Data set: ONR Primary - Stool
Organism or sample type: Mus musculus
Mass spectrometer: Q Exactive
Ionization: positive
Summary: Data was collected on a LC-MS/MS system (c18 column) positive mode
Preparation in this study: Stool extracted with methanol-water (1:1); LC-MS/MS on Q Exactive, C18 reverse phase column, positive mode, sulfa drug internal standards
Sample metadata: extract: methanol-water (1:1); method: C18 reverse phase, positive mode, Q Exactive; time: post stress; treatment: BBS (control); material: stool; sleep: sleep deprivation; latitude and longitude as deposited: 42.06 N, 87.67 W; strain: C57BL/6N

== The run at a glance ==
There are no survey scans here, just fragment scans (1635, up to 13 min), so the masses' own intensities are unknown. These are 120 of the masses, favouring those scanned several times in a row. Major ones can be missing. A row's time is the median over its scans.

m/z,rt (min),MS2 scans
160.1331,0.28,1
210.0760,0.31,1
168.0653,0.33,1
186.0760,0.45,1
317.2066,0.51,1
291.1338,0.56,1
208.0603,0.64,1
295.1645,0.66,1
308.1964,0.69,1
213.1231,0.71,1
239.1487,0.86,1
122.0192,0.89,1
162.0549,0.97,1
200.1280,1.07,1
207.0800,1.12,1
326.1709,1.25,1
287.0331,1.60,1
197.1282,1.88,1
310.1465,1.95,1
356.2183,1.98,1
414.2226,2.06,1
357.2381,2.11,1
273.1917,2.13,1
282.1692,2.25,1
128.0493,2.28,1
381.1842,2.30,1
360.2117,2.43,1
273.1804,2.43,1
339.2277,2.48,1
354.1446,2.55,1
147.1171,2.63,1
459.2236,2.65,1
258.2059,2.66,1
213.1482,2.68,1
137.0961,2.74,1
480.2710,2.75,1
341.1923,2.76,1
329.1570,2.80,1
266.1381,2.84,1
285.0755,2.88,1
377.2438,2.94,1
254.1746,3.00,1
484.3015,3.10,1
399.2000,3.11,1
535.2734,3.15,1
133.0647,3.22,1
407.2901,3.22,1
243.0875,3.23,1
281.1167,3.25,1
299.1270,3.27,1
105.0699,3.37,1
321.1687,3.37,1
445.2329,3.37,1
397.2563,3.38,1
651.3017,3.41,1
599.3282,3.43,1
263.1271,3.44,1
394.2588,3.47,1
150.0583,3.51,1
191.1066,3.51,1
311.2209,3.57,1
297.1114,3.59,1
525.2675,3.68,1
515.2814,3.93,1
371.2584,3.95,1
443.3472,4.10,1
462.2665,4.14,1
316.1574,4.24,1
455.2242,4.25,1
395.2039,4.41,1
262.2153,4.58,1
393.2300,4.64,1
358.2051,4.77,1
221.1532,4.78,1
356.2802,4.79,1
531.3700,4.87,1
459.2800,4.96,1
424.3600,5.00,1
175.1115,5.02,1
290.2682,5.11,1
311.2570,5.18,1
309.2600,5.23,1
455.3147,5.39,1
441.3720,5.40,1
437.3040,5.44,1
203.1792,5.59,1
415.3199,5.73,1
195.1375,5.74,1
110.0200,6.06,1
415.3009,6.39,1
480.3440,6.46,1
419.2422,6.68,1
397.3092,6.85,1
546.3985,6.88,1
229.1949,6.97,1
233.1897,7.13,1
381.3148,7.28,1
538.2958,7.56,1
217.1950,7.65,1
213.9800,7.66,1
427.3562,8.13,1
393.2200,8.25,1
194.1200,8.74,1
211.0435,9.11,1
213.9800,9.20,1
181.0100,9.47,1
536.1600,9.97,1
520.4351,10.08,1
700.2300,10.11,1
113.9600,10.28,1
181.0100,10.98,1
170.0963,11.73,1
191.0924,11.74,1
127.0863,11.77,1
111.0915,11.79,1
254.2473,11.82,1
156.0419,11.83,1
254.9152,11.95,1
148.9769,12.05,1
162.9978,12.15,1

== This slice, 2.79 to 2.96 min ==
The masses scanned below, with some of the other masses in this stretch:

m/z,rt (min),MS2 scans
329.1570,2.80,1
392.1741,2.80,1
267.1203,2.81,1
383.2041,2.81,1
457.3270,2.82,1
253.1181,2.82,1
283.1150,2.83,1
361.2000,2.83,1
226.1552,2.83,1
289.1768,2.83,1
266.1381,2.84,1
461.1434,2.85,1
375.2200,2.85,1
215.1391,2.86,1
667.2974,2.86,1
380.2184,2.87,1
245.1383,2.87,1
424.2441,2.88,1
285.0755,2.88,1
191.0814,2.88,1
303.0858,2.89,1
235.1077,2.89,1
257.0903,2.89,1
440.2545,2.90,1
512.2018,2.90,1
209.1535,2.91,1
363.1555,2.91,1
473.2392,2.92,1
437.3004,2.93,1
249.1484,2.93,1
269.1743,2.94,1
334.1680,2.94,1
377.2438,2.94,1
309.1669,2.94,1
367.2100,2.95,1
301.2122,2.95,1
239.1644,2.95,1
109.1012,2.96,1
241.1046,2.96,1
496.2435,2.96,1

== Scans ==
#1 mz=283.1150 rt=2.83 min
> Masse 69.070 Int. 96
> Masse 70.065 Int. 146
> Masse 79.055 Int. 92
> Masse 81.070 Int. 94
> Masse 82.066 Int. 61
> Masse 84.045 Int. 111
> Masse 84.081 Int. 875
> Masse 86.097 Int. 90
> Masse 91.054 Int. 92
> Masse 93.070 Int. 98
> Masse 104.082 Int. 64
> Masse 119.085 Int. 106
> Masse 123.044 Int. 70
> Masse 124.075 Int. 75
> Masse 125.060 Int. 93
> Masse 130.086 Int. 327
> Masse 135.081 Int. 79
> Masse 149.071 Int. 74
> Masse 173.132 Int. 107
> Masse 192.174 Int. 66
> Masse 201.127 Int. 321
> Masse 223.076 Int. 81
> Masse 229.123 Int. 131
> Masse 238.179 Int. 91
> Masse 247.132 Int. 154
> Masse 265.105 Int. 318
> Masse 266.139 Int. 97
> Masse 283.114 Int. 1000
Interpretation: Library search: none. No formula scored well. Neutral losses: H2O to 265.105. Low-mass fragments fit 130.086 C6H12NO2+, 125.060 C7H9O2+, 124.075 C7H10NO+, 119.085 C9H11+, 104.082 C3H10N3O+, 93.070 C7H9+, 91.054 C7H7+, 86.097 C5H12N+, 84.081 C5H10N+, 84.045 C4H6NO+, 82.066 C5H8N+, 81.070 C6H9+, 79.055 C6H7+, 70.065 C4H8N+, 69.070 C5H9+.

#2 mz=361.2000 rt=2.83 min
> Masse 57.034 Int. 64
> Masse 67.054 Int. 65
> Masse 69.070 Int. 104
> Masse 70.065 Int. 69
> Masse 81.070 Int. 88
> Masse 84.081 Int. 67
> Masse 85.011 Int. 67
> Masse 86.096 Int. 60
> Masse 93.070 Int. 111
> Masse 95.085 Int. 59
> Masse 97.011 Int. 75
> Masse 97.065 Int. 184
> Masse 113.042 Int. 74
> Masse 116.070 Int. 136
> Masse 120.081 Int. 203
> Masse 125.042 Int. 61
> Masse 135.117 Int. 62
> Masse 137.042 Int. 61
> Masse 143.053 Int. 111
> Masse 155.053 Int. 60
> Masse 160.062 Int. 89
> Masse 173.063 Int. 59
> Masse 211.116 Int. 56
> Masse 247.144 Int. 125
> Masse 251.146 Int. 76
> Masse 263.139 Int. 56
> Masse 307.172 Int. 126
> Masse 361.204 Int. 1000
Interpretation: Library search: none. No formula scored well. Low-mass fragments fit 160.062 C7H6N5+, 135.117 C10H15+, 120.081 C8H10N+, 116.070 C5H10NO2+, 97.065 C6H9O+, 95.085 C7H11+, 93.070 C7H9+, 86.096 C5H12N+, 84.081 C5H10N+, 81.070 C6H9+, 70.065 C4H8N+, 69.070 C5H9+, 67.054 C5H7+, 57.034 C3H5O+.

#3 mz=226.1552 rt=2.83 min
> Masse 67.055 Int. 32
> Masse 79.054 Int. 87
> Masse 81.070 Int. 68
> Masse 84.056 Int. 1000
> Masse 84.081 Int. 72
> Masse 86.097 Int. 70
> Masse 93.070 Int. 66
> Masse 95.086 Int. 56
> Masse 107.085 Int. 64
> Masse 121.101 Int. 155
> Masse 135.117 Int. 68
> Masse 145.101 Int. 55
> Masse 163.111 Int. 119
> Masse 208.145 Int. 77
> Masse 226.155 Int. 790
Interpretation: Likely formula C11H19N3O2 ([M+H]+, ion C11H20N3O2+). This scan alone may not settle the call.
Possible structures for C11H19N3O2 [M+H]+ (probability): CC(C)=CCCC(C(=O)O)C1CNC(N)=N1 0.13; CC1CCCC(C2CNC(N)=N2)C(=O)OC1 0.03; not listed 0.84
Peak assignments: 79.054: C6H7+; 81.070: C6H9+; 84.056: C3H6N3+; 84.081: C5H10N+; 86.097: C5H12N+; 93.070: C7H9+; 95.086: C7H11+; 107.085: C8H11+; 121.101: C9H13+; 135.117: C10H15+; 208.145: C11H18N3O+; 226.155: C11H20N3O2+ (precursor)

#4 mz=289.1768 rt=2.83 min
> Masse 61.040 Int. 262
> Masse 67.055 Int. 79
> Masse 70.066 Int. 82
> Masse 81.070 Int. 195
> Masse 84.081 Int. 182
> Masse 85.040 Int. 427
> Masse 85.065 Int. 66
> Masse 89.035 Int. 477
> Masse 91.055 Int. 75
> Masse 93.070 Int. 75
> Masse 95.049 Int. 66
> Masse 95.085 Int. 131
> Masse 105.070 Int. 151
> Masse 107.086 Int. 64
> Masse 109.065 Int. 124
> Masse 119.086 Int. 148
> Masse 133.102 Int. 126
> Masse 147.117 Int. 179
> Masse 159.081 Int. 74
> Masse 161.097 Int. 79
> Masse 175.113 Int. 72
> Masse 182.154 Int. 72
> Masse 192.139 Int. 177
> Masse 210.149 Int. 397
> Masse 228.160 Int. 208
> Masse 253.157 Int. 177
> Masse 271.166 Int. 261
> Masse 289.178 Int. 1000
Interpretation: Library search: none. No formula scored well. Neutral losses: H2O to 271.166, 2 H2O to 253.157. Low-mass fragments fit 147.117 C11H15+, 133.102 C10H13+, 119.086 C9H11+, 109.065 C7H9O+, 107.086 C8H11+, 105.070 C8H9+, 95.085 C7H11+, 95.049 C6H7O+, 93.070 C7H9+, 91.055 C7H7+, 85.065 C5H9O+, 85.040 C3H5N2O+, 84.081 C5H10N+, 81.070 C6H9+, 70.066 C4H8N+, 67.055 C5H7+.

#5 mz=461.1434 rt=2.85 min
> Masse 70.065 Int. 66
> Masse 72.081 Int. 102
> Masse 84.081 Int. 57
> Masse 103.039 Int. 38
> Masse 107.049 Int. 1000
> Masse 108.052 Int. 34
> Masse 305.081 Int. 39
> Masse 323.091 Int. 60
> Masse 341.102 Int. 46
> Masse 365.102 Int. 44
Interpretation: Ion formula probably C23H25O10+.
Peak assignments: 107.049: C7H7O+; 323.091: C19H15O5+; 341.102: C19H17O6+; 365.102: C21H17O6+

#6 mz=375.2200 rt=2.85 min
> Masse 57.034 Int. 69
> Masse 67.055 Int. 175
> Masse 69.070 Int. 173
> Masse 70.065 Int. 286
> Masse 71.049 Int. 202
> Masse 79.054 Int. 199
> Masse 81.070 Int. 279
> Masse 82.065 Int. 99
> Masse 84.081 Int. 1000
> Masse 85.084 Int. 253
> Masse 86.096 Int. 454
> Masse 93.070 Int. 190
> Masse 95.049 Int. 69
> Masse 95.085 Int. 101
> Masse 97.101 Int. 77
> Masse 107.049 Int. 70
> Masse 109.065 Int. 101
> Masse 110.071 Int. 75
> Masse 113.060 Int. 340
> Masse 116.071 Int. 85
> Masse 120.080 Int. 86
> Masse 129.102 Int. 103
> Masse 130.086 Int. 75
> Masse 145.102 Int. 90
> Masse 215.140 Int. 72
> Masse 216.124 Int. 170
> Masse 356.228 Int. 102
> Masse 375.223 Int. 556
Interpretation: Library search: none. No formula scored well. Low-mass fragments fit 130.086 C6H12NO2+, 129.102 C6H13N2O+, 120.080 C8H10N+, 116.071 C5H10NO2+, 113.060 C6H9O2+, 110.071 C5H8N3+, 109.065 C7H9O+, 107.049 C7H7O+, 97.101 C7H13+, 95.085 C7H11+, 93.070 C7H9+, 86.096 C5H12N+, 84.081 C5H10N+, 82.065 C5H8N+, 81.070 C6H9+, 79.054 C6H7+, 71.049 C4H7O+, 70.065 C4H8N+, 69.070 C5H9+, 67.055 C5H7+, 57.034 C3H5O+.

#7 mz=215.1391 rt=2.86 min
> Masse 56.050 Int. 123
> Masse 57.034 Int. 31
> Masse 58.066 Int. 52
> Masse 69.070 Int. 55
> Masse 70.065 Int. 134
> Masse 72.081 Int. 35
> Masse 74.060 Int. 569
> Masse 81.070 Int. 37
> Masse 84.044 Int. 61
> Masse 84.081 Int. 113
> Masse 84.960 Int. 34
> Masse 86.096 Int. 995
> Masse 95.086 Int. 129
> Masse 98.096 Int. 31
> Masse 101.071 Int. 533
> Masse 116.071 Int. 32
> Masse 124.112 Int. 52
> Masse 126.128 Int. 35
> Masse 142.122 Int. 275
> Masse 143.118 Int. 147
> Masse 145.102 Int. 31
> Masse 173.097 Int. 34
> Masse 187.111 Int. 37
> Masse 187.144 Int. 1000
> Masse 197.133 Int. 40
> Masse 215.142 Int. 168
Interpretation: Likely formula C10H18N2O3 ([M+H]+, ion C10H19N2O3+).
Possible structures (probability): Thr-Ile, CCC(C)C(NC(=O)C(N)C(C)O)C(=O)O as [M+H-H2O]+ 0.13; CC(C)CC1NC(=O)C(C(C)O)NC1=O as [M+H]+ 0.09; 3-butan-2-yl-6-(1-hydroxyethyl)piperazine-2,5-dione, CCC(C)C1NC(=O)C(C(C)O)NC1=O as [M+H]+ (in silico) 0.07; not listed 0.71
Peak assignments: 56.050: C3H6N+; 58.066: C3H8N+; 69.070: C5H9+; 70.065: C4H8N+; 74.060: C3H8NO+; 84.044: C4H6NO+; 84.081: C5H10N+; 86.096: C5H12N+; 95.086: C7H11+; 101.071: C4H9N2O+; 124.112: C8H14N+; 142.122: C8H16NO+; 143.118: C7H15N2O+; 187.144: C9H19N2O2+

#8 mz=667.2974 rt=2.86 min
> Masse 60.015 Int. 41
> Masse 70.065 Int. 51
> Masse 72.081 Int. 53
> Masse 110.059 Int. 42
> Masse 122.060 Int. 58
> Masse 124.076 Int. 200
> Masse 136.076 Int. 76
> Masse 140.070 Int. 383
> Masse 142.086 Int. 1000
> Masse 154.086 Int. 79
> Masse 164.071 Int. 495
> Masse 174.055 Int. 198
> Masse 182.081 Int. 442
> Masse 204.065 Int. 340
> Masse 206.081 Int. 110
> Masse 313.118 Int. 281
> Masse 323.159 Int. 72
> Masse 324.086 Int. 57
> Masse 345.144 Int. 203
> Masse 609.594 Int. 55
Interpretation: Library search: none. No formula scored well. Low-mass fragments fit 154.086 C8H12NO2+, 142.086 C7H12NO2+, 140.070 C7H10NO2+, 136.076 C8H10NO+, 124.076 C7H10NO+, 122.060 C7H8NO+, 72.081 C4H10N+, 70.065 C4H8N+.

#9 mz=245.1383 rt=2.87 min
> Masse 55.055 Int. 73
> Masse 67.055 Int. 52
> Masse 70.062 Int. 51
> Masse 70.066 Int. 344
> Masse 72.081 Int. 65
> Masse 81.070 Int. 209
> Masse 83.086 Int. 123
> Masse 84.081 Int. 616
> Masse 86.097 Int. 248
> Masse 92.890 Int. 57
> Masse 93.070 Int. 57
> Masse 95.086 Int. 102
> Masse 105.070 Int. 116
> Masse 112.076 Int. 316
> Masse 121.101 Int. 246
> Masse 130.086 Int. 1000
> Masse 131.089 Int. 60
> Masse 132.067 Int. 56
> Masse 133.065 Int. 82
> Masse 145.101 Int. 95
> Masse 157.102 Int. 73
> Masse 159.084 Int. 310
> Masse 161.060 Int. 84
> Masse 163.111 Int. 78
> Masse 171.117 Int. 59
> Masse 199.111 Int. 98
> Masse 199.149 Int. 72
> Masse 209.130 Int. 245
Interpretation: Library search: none. No formula scored well. Neutral losses: C6H10O5 to 83.086. Low-mass fragments fit 171.117 C13H15+, 157.102 C12H13+, 121.101 C9H13+, 112.076 C6H10NO+, 95.086 C7H11+, 93.070 C7H9+, 86.097 C5H12N+, 84.081 C5H10N+, 83.086 C6H11+, 81.070 C6H9+, 72.081 C4H10N+, 70.066 C4H8N+, 67.055 C5H7+, 55.055 C4H7+.

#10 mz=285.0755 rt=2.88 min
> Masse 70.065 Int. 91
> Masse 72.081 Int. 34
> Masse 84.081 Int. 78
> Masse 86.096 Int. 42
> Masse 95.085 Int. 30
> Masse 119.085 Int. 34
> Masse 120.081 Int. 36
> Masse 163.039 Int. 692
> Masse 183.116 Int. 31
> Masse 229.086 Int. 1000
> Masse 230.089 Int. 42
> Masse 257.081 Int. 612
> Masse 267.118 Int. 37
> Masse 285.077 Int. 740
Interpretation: Tentatively Prunetin, COc1cc(O)c2c(=O)c(-c3ccc(O)cc3)coc2c1 (C16H12O5, [M+H]+). Class: Isoflavonoids.
Possible structures for C16H12O5 [M+H]+ (probability): Prunetin, COc1cc(O)c2c(=O)c(-c3ccc(O)cc3)coc2c1 0.65; not listed 0.35
Peak assignments: 163.039: C9H7O3+; 229.086: C14H13O3+; 257.081: C15H13O4+; 285.077: C16H13O5+ (precursor)

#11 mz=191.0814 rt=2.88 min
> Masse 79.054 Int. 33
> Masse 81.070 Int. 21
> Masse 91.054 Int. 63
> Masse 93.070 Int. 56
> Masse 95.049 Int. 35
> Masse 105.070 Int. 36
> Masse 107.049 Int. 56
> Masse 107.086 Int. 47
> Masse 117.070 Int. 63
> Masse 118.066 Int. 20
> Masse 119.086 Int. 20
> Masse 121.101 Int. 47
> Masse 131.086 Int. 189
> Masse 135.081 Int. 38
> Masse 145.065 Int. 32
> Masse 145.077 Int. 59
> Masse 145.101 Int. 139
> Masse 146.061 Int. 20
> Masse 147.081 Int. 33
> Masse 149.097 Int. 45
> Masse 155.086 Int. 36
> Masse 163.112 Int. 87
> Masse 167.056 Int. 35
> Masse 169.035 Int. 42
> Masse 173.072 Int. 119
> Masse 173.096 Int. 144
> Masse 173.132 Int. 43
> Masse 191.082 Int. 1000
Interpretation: Ion formula probably C10H11N2O2+. Possibly formed in the source.

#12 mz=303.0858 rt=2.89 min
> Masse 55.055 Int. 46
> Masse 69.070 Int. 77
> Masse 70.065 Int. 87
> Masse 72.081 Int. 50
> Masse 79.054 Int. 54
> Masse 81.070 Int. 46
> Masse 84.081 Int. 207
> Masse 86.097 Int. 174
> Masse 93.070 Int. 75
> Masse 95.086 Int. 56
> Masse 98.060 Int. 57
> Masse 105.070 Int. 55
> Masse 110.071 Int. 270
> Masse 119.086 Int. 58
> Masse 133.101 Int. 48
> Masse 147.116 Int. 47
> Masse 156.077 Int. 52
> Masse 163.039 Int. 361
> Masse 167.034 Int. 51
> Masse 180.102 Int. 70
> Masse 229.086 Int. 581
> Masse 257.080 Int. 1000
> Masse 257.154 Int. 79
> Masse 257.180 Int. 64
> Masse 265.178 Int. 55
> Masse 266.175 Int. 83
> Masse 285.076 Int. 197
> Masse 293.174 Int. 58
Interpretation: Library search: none. Tentative formulas, best first: C8H21N2O6P2+ 0.11. Neutral losses: H2O to 285.076, CH2O2 to 257.080, C2H2O3 to 229.086. Low-mass fragments fit 119.086 C9H11+, 110.071 C5H8N3+, 105.070 C8H9+, 98.060 C5H8NO+, 95.086 C7H11+, 93.070 C7H9+, 86.097 C5H12N+, 84.081 C5H10N+, 79.054 C6H7+, 72.081 C4H10N+, 70.065 C4H8N+, 69.070 C5H9+.

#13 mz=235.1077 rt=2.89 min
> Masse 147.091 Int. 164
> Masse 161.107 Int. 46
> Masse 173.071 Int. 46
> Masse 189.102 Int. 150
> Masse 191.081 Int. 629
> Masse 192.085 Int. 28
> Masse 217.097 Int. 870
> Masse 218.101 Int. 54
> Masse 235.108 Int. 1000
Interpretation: Tentatively 4-(2-hydroxyethyl)-6,7-dimethyl-1H-quinoxaline-2,3-dione, Cc1cc2[nH]c(=O)c(=O)n(CCO)c2cc1C (C12H14N2O3, [M+H]+).
Possible structures for C12H14N2O3 [M+H]+ (probability): 4-(2-hydroxyethyl)-6,7-dimethyl-1H-quinoxaline-2,3-dione, Cc1cc2[nH]c(=O)c(=O)n(CCO)c2cc1C 0.56; not listed 0.44
Peak assignments: 147.091: C9H11N2+; 161.107: C10H13N2+; 173.071: C10H9N2O+; 189.102: C11H13N2O+; 191.081: C10H11N2O2+; 217.097: C12H13N2O2+; 235.108: C12H15N2O3+ (precursor)

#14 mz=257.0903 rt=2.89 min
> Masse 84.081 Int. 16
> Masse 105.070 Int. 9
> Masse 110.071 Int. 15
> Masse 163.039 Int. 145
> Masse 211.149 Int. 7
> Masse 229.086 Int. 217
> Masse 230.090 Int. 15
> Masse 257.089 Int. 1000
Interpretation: Comes out with scan 13, and the two masses fit one molecule, C12H14N2O3, as [M+H]+ there and [M+Na]+ here. That would make the ion C12H14N2NaO3+.

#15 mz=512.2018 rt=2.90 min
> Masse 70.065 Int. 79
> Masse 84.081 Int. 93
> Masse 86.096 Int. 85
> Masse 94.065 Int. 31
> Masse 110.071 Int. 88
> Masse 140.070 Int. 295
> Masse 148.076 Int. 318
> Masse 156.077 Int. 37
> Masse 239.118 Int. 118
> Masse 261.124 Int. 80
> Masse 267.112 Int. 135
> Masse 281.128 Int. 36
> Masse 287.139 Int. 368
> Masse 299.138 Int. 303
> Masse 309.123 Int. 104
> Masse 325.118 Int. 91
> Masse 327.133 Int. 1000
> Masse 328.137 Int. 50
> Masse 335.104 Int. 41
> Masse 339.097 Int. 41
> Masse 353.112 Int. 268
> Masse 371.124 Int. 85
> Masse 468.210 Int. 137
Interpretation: Ion formula probably C26H30N3O8+.
Peak assignments: 70.065: C4H8N+; 84.081: C5H10N+; 86.096: C5H12N+; 110.071: C5H8N3+; 140.070: C7H10NO2+; 148.076: C9H10NO+; 239.118: C15H15N2O+; 261.124: C14H17N2O3+; 267.112: C16H15N2O2+; 287.139: C16H19N2O3+; 299.138: C17H19N2O3+; 309.123: C18H17N2O3+; 325.118: C18H17N2O4+; 327.133: C18H19N2O4+; 339.097: C18H15N2O5+; 353.112: C19H17N2O5+; 371.124: C19H19N2O6+

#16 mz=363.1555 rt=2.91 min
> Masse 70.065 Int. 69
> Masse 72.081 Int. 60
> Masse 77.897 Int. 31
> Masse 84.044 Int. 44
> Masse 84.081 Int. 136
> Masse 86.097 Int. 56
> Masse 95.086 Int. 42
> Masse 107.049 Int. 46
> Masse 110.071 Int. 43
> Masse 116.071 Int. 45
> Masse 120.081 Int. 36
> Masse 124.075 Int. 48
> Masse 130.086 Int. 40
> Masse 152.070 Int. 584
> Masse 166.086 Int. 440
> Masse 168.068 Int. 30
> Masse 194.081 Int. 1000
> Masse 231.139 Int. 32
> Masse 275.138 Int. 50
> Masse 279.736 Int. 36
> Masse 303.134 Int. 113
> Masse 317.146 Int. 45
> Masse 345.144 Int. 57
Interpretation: Likely formula C18H22N2O6 ([M+H]+, ion C18H23N2O6+).
Peak assignments: 70.065: C4H8N+; 72.081: C4H10N+; 84.044: C4H6NO+; 84.081: C5H10N+; 86.097: C5H12N+; 95.086: C7H11+; 107.049: C7H7O+; 116.071: C5H10NO2+; 124.075: C7H10NO+; 152.070: C8H10NO2+; 166.086: C9H12NO2+; 194.081: C10H12NO3+; 275.138: C15H19N2O3+; 303.134: C16H19N2O4+; 345.144: C18H21N2O5+

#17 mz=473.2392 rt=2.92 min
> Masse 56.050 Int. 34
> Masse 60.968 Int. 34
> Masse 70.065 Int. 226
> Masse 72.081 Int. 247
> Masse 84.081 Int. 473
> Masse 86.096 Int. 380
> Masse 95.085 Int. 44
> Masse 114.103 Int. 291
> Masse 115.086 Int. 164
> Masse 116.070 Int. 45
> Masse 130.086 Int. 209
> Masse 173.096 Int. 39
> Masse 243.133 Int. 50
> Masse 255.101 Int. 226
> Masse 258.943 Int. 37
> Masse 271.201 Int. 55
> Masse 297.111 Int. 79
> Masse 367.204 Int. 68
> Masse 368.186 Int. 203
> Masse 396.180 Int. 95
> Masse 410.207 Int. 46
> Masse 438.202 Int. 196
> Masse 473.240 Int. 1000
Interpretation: Ion formula probably C24H33N4O6+. This scan alone may not settle the call.
Peak assignments: 56.050: C3H6N+; 70.065: C4H8N+; 72.081: C4H10N+; 84.081: C5H10N+; 86.096: C5H12N+; 95.085: C7H11+; 114.103: C5H12N3+; 115.086: C5H11N2O+; 116.070: C5H10NO2+; 130.086: C6H12NO2+; 173.096: C12H13O+; 243.133: C11H19N2O4+; 255.101: C16H15O3+; 271.201: C14H27N2O3+; 368.186: C22H26NO4+; 396.180: C23H26NO5+; 410.207: C23H28N3O4+; 438.202: C24H28N3O5+; 473.240: C24H33N4O6+ (precursor)

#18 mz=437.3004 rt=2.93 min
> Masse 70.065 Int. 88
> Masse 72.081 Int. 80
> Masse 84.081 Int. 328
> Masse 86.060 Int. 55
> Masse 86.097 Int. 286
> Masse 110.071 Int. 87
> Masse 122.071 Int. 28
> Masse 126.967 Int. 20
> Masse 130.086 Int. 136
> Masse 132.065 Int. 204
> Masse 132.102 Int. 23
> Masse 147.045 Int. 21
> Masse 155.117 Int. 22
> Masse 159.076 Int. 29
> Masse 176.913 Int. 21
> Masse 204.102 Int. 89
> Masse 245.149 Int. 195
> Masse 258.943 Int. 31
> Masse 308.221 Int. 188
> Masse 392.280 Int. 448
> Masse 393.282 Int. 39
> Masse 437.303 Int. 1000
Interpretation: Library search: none. Tentative formulas, best first: C24H41N2O5+ 0.75. If C24H41N2O5+: fragments: 392.280 C23H38NO4+, 308.221 C18H30NO3+, 245.149 C11H21N2O4+, 204.102 C12H14NO2+, 159.076 C6H11N2O3+, 155.117 C8H15N2O+, 147.045 C9H7O2+, 132.102 C6H14NO2+, 132.065 C5H10NO3+, 130.086 C6H12NO2+, 86.097 C5H12N+, 86.060 C4H8NO+, 84.081 C5H10N+, 72.081 C4H10N+, 70.065 C4H8N+. Neutral losses: CH3NO to 392.280.

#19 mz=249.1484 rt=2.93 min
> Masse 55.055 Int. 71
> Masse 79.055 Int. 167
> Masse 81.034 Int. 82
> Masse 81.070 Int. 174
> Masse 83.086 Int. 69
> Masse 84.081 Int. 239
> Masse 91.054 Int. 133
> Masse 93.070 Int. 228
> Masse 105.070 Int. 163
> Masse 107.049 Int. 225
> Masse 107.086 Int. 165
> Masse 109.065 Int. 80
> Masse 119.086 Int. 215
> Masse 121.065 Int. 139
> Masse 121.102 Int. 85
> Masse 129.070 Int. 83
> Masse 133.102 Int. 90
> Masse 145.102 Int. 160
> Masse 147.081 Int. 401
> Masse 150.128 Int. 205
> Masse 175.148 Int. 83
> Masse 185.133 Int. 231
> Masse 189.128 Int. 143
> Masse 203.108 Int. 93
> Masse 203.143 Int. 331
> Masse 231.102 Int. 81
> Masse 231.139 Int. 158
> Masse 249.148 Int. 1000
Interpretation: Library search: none. No formula scored well. Neutral losses: CH2O2 to 203.143, C2H6O to 203.108, C2H4O2 to 189.128, CH2O2 + H2O to 185.133. Low-mass fragments fit 145.102 C11H13+, 133.102 C10H13+, 129.070 C10H9+, 121.102 C9H13+, 121.065 C8H9O+, 119.086 C9H11+, 109.065 C7H9O+, 107.086 C8H11+, 107.049 C7H7O+, 105.070 C8H9+, 93.070 C7H9+, 91.054 C7H7+, 84.081 C5H10N+, 83.086 C6H11+, 81.070 C6H9+, 81.034 C5H5O+, 79.055 C6H7+, 55.055 C4H7+.

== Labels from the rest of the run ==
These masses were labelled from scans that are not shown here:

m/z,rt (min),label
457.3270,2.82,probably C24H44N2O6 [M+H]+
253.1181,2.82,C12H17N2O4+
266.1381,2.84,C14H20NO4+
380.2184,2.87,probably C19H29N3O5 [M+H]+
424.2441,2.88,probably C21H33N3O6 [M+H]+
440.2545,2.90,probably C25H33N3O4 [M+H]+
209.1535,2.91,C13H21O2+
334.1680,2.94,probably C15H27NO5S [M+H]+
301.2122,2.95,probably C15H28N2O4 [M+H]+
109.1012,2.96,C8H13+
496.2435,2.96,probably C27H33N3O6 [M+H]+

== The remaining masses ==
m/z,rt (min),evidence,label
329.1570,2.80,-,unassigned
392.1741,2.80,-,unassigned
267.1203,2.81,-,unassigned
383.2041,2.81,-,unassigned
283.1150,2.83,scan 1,unassigned
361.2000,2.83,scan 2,unassigned
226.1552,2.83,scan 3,probably C11H19N3O2 [M+H]+
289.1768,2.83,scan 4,unassigned
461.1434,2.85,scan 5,tentatively C23H25O10+
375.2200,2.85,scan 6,unassigned
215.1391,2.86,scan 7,probably C10H18N2O3 [M+H]+
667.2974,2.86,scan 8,unassigned
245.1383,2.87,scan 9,unassigned
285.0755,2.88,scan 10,"tentatively Prunetin, C16H12O5 [M+H]+"
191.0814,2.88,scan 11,tentatively C10H11N2O2+
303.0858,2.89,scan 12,unassigned
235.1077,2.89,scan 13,"tentatively 4-(2-hydroxyethyl)-6,7-dimethyl-1H-quinoxaline-2,3-dione, C12H14N2O3 [M+H]+"
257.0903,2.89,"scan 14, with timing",probably [M+Na]+ of the molecule that gives 235.1077 (C12H14N2O3)
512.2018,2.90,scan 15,tentatively C26H30N3O8+
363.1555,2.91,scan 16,probably C18H22N2O6 [M+H]+
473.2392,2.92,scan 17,tentatively C24H33N4O6+
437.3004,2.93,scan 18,unassigned
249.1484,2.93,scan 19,unassigned
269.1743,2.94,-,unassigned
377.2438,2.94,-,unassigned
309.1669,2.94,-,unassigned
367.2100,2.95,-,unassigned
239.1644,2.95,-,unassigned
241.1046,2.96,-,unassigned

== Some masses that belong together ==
- At 2.89 min, 2 masses probably come from one molecule, tentatively 4-(2-hydroxyethyl)-6,7-dimethyl-1H-quinoxaline-2,3-dione (C12H14N2O3): 235.1077 [M+H]+ and 257.0903 [M+Na]+.